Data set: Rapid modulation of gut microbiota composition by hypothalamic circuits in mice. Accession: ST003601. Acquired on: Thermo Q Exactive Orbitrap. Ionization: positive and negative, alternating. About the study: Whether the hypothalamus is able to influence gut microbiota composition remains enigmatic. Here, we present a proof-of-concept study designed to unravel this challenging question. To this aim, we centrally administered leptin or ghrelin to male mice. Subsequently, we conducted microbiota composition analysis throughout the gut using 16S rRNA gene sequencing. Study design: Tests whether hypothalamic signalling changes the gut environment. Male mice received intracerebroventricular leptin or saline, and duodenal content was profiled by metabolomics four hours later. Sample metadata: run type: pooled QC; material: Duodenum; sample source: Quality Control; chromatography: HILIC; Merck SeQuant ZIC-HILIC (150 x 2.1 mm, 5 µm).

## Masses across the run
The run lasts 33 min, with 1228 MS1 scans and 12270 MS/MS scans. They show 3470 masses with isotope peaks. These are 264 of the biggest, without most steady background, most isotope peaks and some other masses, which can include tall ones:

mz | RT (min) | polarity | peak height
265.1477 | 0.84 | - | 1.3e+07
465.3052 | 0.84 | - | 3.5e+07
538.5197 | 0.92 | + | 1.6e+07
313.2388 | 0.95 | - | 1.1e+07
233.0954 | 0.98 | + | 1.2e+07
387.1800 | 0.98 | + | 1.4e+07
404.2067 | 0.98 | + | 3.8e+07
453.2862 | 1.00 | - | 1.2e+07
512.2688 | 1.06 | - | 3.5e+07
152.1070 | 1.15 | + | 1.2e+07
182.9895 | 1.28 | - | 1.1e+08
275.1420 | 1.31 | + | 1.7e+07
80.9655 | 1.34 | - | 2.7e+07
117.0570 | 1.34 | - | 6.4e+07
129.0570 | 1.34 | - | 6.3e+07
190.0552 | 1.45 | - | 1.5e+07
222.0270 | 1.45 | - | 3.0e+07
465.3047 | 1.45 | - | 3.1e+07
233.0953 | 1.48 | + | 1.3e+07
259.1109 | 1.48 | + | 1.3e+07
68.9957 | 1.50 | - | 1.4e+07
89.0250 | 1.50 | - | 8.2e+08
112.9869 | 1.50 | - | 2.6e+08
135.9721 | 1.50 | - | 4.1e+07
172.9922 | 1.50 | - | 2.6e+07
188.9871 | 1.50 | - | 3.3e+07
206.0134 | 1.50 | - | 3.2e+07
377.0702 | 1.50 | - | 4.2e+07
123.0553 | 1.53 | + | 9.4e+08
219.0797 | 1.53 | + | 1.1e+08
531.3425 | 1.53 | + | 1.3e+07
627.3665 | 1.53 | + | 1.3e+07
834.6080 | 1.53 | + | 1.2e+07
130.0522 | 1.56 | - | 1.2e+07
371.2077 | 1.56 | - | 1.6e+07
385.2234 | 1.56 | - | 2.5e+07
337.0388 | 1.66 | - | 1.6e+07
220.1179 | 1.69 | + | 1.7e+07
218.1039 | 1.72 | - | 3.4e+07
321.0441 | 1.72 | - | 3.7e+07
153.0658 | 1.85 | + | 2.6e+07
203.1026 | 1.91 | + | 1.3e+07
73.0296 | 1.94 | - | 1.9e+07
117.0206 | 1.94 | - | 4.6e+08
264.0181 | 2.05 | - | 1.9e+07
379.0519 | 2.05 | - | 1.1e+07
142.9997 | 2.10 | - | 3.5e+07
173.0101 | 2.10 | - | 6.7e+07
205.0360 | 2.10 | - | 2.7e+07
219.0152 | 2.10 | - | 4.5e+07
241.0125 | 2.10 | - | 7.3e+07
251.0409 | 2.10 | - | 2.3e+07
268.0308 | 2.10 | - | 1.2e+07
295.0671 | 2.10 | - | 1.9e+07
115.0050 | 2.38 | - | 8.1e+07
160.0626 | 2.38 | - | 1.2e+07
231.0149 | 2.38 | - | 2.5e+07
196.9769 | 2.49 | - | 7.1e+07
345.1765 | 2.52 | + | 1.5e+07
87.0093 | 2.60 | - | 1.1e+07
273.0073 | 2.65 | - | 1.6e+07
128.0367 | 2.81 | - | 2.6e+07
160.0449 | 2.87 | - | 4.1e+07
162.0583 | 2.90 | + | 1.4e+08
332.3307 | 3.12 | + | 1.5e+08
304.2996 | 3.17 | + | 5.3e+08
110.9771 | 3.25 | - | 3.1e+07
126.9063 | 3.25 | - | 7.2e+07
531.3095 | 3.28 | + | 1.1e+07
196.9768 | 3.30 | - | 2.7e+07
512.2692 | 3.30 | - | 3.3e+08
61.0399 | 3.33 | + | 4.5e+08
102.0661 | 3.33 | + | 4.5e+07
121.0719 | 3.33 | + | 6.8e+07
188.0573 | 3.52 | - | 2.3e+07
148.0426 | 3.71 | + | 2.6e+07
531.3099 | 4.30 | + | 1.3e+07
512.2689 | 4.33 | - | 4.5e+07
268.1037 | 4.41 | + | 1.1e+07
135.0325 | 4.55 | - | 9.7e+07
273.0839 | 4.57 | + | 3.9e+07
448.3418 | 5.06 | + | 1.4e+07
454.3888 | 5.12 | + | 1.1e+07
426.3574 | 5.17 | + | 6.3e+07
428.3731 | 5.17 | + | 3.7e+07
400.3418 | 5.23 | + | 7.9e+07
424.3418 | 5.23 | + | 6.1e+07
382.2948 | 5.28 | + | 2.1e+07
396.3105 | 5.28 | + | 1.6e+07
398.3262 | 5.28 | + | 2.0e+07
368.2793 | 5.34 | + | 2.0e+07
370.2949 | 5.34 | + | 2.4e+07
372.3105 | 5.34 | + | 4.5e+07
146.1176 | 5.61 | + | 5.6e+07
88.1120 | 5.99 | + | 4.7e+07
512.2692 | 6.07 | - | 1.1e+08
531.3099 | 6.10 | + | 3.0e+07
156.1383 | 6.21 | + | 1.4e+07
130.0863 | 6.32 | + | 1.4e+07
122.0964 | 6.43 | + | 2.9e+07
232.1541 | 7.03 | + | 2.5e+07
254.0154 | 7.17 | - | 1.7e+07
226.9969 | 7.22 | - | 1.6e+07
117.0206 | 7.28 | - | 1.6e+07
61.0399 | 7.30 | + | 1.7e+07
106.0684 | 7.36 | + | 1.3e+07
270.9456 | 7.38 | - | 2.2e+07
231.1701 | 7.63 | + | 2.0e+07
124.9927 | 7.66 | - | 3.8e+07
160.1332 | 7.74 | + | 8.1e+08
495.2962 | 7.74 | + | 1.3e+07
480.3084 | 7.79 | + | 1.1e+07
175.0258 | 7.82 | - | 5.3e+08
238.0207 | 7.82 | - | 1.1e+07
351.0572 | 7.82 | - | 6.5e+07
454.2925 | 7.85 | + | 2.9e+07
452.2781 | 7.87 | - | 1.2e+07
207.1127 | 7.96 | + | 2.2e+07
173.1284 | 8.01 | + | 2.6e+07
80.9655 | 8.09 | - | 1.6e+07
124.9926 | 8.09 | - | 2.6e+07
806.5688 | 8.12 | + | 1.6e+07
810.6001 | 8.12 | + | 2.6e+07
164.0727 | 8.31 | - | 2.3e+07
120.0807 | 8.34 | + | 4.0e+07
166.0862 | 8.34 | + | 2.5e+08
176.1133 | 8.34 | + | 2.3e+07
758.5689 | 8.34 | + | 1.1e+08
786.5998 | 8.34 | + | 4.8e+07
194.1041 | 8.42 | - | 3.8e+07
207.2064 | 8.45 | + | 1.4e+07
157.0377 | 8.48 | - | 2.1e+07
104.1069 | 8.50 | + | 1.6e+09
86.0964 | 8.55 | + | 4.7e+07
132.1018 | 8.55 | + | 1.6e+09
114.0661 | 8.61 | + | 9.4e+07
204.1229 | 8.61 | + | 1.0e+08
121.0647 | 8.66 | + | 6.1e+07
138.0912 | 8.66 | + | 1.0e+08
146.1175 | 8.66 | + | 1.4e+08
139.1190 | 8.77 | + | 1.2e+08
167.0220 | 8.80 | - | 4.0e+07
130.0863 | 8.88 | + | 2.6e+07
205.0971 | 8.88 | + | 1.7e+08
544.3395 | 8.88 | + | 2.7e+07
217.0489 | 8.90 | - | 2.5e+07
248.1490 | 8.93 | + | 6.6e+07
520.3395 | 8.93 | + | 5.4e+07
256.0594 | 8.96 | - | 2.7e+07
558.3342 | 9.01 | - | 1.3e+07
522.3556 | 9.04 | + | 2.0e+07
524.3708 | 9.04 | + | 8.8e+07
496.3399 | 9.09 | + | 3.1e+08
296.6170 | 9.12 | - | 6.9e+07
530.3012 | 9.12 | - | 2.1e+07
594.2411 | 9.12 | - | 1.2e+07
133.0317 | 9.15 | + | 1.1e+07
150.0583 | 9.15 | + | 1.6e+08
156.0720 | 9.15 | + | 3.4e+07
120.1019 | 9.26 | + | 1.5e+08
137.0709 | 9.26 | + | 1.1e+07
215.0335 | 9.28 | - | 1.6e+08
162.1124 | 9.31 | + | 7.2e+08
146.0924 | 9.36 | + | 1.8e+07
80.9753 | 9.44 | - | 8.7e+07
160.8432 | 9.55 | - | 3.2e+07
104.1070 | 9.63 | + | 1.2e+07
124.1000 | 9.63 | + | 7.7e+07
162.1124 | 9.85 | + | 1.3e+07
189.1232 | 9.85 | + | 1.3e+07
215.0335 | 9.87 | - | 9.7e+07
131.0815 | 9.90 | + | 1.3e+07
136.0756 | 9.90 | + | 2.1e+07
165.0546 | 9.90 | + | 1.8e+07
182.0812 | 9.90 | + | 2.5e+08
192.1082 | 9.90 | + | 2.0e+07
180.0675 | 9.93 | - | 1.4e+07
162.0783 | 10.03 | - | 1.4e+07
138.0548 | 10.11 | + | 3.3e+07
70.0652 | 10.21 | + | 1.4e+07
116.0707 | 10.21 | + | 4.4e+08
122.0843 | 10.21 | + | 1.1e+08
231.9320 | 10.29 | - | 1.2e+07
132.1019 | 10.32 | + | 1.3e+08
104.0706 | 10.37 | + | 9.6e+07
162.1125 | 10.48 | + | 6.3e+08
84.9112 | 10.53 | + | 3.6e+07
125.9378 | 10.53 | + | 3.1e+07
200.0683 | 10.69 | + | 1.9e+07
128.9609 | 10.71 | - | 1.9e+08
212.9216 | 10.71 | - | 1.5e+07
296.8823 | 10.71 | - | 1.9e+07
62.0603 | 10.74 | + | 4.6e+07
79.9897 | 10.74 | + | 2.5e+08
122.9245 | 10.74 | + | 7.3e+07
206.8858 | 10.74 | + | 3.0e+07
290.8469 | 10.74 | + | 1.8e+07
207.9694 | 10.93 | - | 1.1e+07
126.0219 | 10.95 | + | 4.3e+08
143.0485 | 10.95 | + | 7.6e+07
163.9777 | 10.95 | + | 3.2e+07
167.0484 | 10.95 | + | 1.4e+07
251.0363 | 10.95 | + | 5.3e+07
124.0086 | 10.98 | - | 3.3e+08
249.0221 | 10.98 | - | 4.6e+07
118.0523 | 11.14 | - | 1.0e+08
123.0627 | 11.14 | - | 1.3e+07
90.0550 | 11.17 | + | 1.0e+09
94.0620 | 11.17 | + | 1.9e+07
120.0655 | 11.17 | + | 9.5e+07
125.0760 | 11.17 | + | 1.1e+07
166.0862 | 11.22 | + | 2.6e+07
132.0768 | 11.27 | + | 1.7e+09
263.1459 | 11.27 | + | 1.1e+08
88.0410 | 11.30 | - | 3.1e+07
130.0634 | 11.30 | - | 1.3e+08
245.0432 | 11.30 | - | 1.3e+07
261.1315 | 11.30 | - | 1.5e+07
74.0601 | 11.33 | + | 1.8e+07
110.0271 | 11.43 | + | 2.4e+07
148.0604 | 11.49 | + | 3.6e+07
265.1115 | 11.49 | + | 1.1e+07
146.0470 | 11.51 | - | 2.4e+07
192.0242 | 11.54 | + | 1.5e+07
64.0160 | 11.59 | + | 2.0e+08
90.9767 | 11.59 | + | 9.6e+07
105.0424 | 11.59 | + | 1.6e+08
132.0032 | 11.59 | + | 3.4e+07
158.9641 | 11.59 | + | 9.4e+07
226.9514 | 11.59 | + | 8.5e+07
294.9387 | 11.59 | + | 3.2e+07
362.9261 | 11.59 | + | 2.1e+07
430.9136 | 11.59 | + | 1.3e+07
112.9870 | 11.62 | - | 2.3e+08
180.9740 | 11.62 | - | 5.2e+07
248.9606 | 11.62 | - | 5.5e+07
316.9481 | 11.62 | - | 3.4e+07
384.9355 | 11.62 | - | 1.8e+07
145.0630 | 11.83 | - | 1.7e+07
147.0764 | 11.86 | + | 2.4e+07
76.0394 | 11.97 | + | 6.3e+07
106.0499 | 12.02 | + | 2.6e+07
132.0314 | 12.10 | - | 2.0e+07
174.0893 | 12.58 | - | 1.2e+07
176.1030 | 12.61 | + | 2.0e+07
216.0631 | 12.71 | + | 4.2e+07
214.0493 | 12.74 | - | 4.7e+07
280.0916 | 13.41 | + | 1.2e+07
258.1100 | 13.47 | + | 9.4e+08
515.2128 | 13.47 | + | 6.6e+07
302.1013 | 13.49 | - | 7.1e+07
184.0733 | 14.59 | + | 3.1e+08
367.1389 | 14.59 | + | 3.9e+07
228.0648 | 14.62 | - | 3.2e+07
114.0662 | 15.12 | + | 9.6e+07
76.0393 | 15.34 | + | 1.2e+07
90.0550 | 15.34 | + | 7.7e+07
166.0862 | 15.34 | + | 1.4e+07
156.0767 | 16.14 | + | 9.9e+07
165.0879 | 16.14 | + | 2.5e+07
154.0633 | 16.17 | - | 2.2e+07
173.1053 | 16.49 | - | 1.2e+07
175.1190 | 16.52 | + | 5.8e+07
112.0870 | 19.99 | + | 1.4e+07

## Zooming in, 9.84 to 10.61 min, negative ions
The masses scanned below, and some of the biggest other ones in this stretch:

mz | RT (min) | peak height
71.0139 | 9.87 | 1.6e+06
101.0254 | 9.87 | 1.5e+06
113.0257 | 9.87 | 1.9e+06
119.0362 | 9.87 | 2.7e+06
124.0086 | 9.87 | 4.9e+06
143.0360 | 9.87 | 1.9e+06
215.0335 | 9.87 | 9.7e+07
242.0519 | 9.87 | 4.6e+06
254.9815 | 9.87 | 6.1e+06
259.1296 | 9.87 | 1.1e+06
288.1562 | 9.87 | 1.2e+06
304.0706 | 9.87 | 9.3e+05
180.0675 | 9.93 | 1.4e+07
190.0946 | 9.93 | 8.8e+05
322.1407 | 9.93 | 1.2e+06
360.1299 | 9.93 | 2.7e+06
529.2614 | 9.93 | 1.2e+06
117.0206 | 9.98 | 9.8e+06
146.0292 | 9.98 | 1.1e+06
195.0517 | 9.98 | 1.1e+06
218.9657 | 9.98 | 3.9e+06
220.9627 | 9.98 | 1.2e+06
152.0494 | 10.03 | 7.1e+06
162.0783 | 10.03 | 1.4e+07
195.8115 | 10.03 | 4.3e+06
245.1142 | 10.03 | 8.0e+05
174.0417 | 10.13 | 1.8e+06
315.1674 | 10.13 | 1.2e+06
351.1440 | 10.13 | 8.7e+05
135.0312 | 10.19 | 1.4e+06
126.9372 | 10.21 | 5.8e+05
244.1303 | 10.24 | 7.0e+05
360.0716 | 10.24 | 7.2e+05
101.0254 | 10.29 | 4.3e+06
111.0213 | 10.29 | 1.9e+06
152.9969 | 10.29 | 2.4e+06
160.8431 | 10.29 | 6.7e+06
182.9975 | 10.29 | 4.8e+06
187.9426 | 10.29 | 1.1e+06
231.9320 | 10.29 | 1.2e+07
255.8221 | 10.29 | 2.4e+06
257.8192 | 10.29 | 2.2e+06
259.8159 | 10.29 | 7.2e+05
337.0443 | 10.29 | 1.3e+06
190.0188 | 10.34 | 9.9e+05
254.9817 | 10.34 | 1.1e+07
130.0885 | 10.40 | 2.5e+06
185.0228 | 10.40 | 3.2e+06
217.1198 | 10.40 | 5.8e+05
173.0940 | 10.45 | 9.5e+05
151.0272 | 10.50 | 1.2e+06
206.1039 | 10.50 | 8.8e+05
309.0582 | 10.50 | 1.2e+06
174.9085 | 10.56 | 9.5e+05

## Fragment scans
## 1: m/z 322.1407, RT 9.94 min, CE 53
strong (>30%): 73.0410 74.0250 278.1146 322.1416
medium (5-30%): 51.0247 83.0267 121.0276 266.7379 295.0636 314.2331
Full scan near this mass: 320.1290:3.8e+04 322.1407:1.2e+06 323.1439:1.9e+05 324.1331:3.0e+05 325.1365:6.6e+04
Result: Ion C15H20N3O5-, likely [M-H]- of C15H21N3O5; structure open.
Peak formulas, by exact mass: 322.1416 C15H20N3O5- precursor | 278.1146 C13H16N3O4- loss of C2H4O | 121.0276 C5H3N3O-• | 74.0250 C2H4NO2- | 73.0410 C2H5N2O- | 51.0247 C4H3-
Chance of each structure for C15H21N3O5 [M-H]-: Thr-Phe-Gly, CC(O)C(N)C(=O)NC(Cc1ccccc1)C(=O)NCC(=O)O: 0.16 | Gly-Phe-Thr, CC(O)C(NC(=O)C(Cc1ccccc1)NC(=O)CN)C(=O)O: 0.14 | none of these: 0.70

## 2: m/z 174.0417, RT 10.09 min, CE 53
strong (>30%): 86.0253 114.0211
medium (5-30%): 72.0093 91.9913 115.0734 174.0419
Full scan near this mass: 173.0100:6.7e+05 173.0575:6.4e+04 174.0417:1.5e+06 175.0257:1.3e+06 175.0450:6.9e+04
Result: Mass differences fit C2H4O2 to 114.0211. Small ions: 86.0253 C3H4NO2-, 72.0093 C2H2NO2-. Formula: undetermined. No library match.

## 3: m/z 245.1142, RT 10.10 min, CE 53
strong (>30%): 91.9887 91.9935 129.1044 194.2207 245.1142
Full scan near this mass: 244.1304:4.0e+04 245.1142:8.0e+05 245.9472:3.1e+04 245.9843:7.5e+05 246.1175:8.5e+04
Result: Ion formula C10H17N2O5-; adduct and structure open. A better scan would help confirm this. Much of the strong signal is not assigned to this ion.

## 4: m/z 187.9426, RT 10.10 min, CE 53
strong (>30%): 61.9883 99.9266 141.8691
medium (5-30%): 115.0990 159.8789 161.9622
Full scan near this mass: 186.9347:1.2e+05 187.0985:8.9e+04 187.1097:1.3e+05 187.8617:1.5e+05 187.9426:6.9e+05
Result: Likely inorganic or metal-containing ion.

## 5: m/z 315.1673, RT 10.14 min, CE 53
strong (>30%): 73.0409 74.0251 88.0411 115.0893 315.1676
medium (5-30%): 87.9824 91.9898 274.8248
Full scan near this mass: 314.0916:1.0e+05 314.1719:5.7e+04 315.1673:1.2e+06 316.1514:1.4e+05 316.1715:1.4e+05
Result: Ion C13H23N4O5-, likely [M-H]- of C13H24N4O5; structure open.
Peak formulas, by exact mass: 315.1676 C13H23N4O5- precursor | 88.0411 C3H6NO2- | 74.0251 C2H4NO2- | 73.0409 C2H5N2O-

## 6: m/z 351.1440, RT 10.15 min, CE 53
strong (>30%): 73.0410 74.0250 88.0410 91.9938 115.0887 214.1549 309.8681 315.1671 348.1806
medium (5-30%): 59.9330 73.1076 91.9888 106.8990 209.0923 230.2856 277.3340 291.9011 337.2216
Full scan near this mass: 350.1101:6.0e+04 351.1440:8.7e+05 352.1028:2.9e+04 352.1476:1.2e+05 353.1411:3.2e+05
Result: Elutes with scan 5, and together they fit one molecule, C13H24N4O5, as [M-H]- there and [M+Cl]- here. That would make the ion C13H24ClN4O5-.

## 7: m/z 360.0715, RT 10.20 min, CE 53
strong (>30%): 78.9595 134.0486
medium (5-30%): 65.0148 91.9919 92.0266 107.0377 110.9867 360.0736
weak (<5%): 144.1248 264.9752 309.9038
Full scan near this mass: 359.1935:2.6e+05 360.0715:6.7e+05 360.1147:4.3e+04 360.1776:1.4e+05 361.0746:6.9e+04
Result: [M-H]- of C11H16N5O7P; best candidate, uncertain: COP(=O)(O)OCC1OC(n2cnc3c(N)ncnc32)C(O)C1O. A better scan would help confirm this.
Peak formulas, by exact mass: 360.0736 C11H15N5O7P- precursor | 78.9595 O3P- | 65.0148 C3HN2-
Chance of each structure for C11H16N5O7P [M-H]-: COP(=O)(O)OCC1OC(n2cnc3c(N)ncnc32)C(O)C1O: 0.62 | COP(=O)(O)OC1C(CO)OC(n2cnc3c(N)ncnc32)C1O: 0.07 | 2'-O-methyladenosine 5'-monophosphate, COC1C(O)C(COP(=O)(O)O)OC1n1cnc2c(N)ncnc21: 0.03 | none of these: 0.28

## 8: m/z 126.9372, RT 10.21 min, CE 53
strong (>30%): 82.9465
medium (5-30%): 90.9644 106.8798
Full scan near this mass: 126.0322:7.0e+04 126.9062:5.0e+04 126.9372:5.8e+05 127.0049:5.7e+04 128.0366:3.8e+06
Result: Likely inorganic or metal-containing ion. A better scan would help confirm this.

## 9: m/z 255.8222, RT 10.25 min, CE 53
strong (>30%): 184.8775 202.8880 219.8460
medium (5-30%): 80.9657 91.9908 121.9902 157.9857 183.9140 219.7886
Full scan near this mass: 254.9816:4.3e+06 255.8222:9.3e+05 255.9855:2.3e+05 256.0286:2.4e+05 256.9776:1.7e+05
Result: Likely inorganic or metal-containing ion.

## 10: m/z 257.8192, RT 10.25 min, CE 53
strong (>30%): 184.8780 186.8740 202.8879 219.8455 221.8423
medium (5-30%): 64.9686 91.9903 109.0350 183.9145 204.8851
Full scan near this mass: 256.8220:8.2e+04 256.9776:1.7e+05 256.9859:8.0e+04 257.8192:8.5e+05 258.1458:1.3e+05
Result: Likely inorganic or metal-containing ion.

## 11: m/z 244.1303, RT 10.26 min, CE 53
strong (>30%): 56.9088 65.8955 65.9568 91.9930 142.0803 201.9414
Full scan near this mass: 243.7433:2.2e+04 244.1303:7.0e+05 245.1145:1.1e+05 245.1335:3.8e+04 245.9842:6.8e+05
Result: Ion formula C10H18N3O4-; adduct and structure open. A better scan would help confirm this. Much of the strong signal is not assigned to this ion.

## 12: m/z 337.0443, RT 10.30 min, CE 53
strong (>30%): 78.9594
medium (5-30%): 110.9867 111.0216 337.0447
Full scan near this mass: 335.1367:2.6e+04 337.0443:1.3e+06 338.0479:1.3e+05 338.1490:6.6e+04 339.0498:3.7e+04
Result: Ion C10H14N2O9P-, likely [M-H]- of C10H15N2O9P; structure open. Likely class: Pyrimidine nucleotides.
Peak formulas, by exact mass: 337.0447 C10H14N2O9P- precursor | 111.0216 C2H8O3P- | 78.9594 O3P-
Chance of each structure for C10H15N2O9P [M-H]-: COP(=O)(O)OCC1OC(n2ccc(=O)[nH]c2=O)C(O)C1O: 0.48 | COP(=O)(O)OC1C(CO)OC(n2ccc(=O)[nH]c2=O)C1O: 0.03 | none of these: 0.49

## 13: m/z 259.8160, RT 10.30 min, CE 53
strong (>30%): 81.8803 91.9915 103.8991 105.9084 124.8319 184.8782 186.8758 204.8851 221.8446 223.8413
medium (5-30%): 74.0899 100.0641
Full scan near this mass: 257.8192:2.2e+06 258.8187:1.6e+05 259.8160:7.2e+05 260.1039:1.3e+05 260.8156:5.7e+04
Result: Likely inorganic or metal-containing ion.

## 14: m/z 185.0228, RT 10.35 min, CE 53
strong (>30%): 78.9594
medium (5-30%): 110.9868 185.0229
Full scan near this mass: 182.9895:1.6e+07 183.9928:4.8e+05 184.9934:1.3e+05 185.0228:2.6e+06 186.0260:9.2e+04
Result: Likely inorganic or metal-containing ion.

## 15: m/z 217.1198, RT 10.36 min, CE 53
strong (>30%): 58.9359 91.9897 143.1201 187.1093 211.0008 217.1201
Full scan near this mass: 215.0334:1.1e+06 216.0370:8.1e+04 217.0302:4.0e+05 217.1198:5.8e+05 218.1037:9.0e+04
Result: Tentative composition C9H17N2O4-. A better scan would help confirm this.
Peak formulas, by exact mass: 217.1201 C9H17N2O4- precursor | 187.1093 C8H15N2O3- loss of CH2O | 143.1201 C7H15N2O- loss of C2H2O3

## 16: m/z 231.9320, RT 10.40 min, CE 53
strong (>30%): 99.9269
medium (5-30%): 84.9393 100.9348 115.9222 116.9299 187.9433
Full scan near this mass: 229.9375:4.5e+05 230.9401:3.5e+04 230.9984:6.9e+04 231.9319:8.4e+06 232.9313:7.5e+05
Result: Likely inorganic or metal-containing ion.

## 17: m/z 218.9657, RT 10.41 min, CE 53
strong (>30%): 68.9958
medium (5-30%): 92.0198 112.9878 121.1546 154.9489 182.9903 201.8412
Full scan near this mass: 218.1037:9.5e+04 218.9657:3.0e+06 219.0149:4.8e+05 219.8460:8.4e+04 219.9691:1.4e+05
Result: Tentative composition C3H2ClF6O2-.
Peak formulas, by exact mass: 68.9958 CF3-

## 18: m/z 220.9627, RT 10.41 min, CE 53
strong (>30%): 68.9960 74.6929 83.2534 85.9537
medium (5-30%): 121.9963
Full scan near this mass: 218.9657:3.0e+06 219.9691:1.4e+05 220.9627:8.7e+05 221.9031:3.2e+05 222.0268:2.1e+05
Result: Tentative composition C3H2ClF6O2-. The selected precursor is its M+2 isotope peak.

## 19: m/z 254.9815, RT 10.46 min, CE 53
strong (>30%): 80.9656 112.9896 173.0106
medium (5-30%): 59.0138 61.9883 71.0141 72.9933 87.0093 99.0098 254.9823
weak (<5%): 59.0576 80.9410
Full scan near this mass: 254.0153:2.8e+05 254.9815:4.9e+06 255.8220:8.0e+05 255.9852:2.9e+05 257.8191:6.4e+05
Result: Tentative composition C6H7O9S-.
Peak formulas, by exact mass: 254.9823 C6H7O9S- precursor | 99.0098 C4H3O3- | 87.0093 C3H3O3- | 80.9656 HO3S- | 72.9933 C2HO3- | 71.0141 C3H3O2- | 59.0138 C2H3O2-

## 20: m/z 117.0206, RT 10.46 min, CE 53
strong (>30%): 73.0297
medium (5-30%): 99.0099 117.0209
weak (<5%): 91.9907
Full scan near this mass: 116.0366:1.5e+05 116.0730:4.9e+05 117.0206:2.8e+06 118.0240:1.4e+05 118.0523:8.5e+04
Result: Tentative composition C5HN4-. This ion alone may not settle the call.

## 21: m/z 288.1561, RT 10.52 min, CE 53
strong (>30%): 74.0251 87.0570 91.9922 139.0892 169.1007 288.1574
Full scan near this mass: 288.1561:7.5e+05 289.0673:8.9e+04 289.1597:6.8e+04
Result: Tentative composition C12H22N3O5-. A better scan would help confirm this.

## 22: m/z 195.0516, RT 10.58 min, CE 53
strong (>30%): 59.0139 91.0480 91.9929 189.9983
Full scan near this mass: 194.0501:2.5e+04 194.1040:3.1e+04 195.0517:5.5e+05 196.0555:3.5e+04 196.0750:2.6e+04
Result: Tentative composition C6H11O7-. A better scan would help confirm this. Much of the strong signal is not assigned to this ion.

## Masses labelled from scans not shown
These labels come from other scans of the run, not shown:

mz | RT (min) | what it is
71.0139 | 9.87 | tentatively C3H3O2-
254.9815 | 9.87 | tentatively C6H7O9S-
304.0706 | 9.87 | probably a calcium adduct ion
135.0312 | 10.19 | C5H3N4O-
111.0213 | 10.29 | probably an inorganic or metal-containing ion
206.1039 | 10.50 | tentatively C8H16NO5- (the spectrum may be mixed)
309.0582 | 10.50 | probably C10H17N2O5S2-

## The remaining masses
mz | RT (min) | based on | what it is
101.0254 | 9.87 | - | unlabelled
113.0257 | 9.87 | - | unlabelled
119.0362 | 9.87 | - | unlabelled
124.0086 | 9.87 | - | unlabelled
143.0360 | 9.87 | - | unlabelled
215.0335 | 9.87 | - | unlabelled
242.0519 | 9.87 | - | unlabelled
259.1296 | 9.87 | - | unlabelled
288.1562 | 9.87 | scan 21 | tentatively C12H22N3O5-
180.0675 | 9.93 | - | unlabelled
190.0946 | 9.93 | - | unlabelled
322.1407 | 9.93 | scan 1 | probably C15H21N3O5 [M-H]-
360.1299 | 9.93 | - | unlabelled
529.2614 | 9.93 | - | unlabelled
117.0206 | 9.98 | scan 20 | tentatively C5HN4-
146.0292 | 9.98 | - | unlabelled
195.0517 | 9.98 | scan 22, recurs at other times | tentatively C6H11O7- (the spectrum may be mixed) (perhaps background, or a peak's tail)
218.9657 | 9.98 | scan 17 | tentatively C3H2ClF6O2-
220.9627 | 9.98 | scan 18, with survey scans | probably an isotope peak of 218.9657
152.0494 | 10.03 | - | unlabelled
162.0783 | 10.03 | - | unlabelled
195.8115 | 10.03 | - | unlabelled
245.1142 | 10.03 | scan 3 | probably C10H17N2O5- (the spectrum may be mixed)
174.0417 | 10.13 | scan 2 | unlabelled
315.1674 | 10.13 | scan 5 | probably C13H24N4O5 [M-H]-
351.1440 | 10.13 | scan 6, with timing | probably [M+Cl]- of the molecule that gives 315.1674 (C13H24N4O5)
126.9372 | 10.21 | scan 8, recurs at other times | probably an inorganic or metal-containing ion (perhaps background, or a peak's tail)
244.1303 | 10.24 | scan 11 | probably C10H18N3O4- (the spectrum may be mixed)
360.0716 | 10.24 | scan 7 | tentatively COP(=O)(O)OCC1OC(n2cnc3c(N)ncnc32)C(O)C1O, C11H16N5O7P [M-H]-
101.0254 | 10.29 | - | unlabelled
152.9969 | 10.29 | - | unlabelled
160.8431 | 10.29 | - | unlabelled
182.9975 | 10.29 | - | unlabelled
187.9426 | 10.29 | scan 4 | probably an inorganic or metal-containing ion
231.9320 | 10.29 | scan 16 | probably an inorganic or metal-containing ion
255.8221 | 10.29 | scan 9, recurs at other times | probably an inorganic or metal-containing ion (perhaps background, or a peak's tail)
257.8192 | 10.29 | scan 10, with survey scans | probably an isotope peak of 255.8221
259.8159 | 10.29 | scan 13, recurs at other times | probably an inorganic or metal-containing ion (perhaps background, or a peak's tail)
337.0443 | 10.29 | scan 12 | probably C10H15N2O9P [M-H]-
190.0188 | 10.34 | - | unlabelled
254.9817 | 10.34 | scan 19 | tentatively C6H7O9S-
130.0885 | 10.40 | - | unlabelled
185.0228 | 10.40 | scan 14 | probably an inorganic or metal-containing ion
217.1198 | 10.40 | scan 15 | tentatively C9H17N2O4-
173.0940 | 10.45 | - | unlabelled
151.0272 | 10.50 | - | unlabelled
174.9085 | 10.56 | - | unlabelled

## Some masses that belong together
- At 10.13 min, 2 masses probably come from one molecule, C13H24N4O5: 315.1674 [M-H]- and 351.1440 [M+Cl]-.